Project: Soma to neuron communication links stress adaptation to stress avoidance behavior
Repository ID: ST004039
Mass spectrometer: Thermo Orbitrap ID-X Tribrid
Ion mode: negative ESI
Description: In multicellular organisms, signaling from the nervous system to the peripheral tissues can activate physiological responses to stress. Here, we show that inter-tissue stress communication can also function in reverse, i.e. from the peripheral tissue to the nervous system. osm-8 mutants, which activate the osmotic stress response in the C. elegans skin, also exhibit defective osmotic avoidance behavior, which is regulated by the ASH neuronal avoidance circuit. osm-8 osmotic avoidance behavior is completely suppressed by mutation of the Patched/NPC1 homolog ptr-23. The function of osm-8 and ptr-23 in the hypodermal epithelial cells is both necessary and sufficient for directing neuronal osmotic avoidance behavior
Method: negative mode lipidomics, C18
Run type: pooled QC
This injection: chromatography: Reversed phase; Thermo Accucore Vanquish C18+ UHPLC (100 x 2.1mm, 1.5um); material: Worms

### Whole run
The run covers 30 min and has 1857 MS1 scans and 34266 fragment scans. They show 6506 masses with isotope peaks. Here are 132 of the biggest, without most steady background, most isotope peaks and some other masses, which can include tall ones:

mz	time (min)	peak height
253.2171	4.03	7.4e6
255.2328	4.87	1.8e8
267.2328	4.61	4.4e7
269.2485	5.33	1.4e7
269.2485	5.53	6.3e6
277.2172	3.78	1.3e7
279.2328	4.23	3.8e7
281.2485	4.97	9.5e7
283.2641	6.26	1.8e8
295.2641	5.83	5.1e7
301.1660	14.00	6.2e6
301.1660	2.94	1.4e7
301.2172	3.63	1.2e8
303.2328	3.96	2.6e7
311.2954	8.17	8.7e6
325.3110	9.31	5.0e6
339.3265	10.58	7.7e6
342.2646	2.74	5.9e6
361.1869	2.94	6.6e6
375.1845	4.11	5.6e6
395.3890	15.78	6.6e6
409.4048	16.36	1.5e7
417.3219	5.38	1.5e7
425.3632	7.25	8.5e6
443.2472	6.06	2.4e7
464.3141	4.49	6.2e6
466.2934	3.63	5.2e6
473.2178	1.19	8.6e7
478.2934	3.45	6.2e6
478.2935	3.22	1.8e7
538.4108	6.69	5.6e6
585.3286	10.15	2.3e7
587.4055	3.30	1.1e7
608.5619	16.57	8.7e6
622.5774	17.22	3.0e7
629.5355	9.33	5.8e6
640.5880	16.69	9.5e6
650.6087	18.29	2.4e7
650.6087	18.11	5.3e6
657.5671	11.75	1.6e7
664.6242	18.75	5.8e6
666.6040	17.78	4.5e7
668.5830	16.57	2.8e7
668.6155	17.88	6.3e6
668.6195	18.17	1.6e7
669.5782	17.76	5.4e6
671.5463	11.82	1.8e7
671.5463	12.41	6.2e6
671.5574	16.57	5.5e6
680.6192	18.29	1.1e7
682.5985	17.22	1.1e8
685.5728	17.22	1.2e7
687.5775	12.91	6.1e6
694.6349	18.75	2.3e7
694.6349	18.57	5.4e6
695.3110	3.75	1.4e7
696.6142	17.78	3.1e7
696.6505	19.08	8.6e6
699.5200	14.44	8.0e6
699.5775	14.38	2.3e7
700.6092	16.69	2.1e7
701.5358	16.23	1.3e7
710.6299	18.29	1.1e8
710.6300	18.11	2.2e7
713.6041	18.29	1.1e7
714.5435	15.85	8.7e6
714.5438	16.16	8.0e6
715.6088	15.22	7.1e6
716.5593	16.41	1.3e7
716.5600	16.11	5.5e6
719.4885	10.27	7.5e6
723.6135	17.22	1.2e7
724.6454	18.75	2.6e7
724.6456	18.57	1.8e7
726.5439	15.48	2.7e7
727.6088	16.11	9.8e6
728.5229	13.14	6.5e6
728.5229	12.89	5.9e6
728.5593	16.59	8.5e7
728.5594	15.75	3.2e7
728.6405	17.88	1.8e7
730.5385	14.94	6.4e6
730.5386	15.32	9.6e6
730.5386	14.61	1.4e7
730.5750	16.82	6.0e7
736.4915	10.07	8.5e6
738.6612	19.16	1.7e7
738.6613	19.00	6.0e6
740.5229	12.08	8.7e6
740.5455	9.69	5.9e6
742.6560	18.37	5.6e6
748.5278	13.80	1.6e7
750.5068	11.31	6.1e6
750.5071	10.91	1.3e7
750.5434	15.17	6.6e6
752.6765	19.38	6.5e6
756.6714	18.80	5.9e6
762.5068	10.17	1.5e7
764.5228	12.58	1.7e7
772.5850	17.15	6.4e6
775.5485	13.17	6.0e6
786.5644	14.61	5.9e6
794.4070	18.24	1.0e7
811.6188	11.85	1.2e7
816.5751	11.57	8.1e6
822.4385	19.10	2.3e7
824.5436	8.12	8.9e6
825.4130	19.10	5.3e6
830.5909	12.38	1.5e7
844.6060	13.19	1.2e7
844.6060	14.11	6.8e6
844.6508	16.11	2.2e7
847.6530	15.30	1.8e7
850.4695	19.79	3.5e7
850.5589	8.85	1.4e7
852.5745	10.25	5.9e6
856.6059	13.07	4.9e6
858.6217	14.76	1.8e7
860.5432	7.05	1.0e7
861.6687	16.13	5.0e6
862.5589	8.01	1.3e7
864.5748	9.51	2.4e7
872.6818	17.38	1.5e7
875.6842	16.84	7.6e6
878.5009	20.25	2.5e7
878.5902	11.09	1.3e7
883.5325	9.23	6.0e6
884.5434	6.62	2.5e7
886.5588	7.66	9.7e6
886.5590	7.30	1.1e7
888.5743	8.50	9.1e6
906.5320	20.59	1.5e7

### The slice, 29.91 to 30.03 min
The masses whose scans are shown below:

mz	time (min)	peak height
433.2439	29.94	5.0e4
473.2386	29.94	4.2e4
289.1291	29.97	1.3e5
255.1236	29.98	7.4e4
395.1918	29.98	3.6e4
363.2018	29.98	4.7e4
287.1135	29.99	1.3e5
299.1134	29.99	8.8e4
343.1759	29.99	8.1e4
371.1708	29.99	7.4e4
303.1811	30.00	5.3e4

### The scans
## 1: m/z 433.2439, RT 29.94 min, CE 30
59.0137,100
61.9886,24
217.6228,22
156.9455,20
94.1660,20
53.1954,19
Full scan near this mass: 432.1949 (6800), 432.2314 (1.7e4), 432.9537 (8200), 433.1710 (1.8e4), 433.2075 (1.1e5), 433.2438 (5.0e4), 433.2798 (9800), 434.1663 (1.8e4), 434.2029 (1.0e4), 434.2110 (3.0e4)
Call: Tentative composition C21H37O9-. This scan alone may not settle the call. Much of the strong signal is not assigned to this ion. The spectrum may be mixed.

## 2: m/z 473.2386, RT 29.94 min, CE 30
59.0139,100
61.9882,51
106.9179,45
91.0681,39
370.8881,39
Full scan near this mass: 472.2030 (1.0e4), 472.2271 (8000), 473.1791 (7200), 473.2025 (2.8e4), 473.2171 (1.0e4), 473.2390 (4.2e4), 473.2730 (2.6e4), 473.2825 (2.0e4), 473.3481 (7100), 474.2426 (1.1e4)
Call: Tentative composition C23H37O10-. Another ion of the same compound would help confirm this. The spectrum may be mixed.

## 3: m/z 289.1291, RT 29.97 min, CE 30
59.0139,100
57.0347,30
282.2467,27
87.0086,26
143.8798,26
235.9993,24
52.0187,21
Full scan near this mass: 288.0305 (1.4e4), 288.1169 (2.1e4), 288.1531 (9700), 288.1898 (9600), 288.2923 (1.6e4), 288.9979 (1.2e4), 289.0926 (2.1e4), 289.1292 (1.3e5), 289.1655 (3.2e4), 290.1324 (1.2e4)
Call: Tentative composition C13H21O7-.
Peak formulas, by exact mass:
  57.0347: C3H5O-
  59.0139: C2H3O2-
  87.0086: C3H3O3-

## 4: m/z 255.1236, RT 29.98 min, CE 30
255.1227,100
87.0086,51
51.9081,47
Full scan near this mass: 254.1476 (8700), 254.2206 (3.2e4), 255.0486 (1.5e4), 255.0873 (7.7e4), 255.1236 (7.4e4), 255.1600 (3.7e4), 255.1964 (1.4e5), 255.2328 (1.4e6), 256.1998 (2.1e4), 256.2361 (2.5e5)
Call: Tentative composition C13H19O5-. This scan alone may not settle the call. The spectrum may be mixed.
Peak formulas, by exact mass:
  87.0086: C3H3O3- (loss of C10H16O2)
  255.1227: C13H19O5- precursor

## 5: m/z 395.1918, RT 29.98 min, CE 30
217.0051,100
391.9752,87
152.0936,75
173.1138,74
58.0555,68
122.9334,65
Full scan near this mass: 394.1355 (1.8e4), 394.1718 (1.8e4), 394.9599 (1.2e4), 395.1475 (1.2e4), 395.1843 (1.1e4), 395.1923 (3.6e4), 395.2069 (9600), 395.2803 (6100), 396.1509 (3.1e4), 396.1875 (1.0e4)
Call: Tentative composition C17H31O10-. Another ion of the same compound would help confirm this. Much of the strong signal is not assigned to this ion. The spectrum may be mixed.

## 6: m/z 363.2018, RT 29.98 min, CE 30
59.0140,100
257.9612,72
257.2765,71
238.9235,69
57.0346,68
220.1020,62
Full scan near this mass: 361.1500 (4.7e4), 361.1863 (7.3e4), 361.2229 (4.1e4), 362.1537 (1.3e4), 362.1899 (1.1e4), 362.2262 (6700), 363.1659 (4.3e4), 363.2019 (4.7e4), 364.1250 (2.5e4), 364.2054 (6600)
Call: Composition C17H31O8-; not identified further. This scan alone may not settle the call. Much of the strong signal is not assigned to this ion.

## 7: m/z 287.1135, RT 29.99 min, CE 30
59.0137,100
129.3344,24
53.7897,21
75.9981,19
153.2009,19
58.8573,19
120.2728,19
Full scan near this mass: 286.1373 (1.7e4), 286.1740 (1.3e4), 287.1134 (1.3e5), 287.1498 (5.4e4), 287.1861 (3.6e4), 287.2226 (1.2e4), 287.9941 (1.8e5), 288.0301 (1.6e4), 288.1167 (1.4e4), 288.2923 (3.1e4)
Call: Tentative composition C13H19O7-. Much of the strong signal is not assigned to this ion.

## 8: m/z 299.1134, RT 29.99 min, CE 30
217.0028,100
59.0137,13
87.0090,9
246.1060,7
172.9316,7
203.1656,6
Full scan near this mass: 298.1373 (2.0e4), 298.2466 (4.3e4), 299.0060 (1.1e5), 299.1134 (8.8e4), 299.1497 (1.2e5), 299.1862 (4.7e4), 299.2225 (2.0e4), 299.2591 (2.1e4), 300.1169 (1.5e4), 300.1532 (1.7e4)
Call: Tentative composition C14H19O7-. Another ion of the same compound would help confirm this. Much of the strong signal is not assigned to this ion. The spectrum may be mixed.

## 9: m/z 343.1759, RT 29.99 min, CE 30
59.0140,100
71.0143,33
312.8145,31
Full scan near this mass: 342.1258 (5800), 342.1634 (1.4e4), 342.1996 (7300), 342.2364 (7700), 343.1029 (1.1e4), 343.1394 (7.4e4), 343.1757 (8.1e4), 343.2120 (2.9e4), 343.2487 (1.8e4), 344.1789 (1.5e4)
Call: Composition C17H27O7-; not identified further. The spectrum may be mixed.
Peak formulas, by exact mass:
  59.0140: C2H3O2-
  71.0143: C3H3O2-

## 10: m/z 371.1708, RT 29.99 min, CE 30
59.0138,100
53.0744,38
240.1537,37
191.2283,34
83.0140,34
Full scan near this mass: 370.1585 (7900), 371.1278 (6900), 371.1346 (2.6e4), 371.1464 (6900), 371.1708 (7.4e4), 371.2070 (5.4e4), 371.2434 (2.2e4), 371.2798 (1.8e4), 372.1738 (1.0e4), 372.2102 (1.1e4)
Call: Composition C18H27O8-; not identified further. This scan alone may not settle the call. The spectrum may be mixed.
Peak formulas, by exact mass:
  59.0138: C2H3O2-
  83.0140: C4H3O2-

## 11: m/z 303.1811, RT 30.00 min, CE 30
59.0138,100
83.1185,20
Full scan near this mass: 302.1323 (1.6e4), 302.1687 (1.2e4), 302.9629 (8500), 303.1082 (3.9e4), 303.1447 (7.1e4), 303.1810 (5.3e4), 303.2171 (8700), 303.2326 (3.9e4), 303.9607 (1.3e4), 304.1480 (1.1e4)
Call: Composition C15H27O6-; not identified further. This scan alone may not settle the call. The spectrum may be mixed.
Peak formulas, by exact mass:
  59.0138: C2H3O2-

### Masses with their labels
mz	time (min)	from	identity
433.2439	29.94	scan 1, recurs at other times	tentatively C21H37O9- (the spectrum may be mixed) (perhaps background, or a peak's tail)
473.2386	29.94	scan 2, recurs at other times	tentatively C23H37O10- (the spectrum may be mixed) (perhaps background, or a peak's tail)
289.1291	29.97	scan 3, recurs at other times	tentatively C13H21O7- (perhaps background, or a peak's tail)
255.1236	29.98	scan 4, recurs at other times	tentatively C13H19O5- (the spectrum may be mixed) (perhaps background, or a peak's tail)
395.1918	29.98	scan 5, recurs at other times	tentatively C17H31O10- (the spectrum may be mixed) (perhaps background, or a peak's tail)
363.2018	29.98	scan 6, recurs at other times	probably C17H31O8- (the spectrum may be mixed) (perhaps background, or a peak's tail)
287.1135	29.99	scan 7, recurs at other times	tentatively C13H19O7- (the spectrum may be mixed) (perhaps background, or a peak's tail)
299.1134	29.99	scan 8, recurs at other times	tentatively C14H19O7- (the spectrum may be mixed) (perhaps background, or a peak's tail)
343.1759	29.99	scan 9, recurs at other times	C17H27O7- (the spectrum may be mixed) (perhaps background, or a peak's tail)
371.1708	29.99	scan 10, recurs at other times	probably C18H27O8- (the spectrum may be mixed) (perhaps background, or a peak's tail)
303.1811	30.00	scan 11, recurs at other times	probably C15H27O6- (the spectrum may be mixed) (perhaps background, or a peak's tail)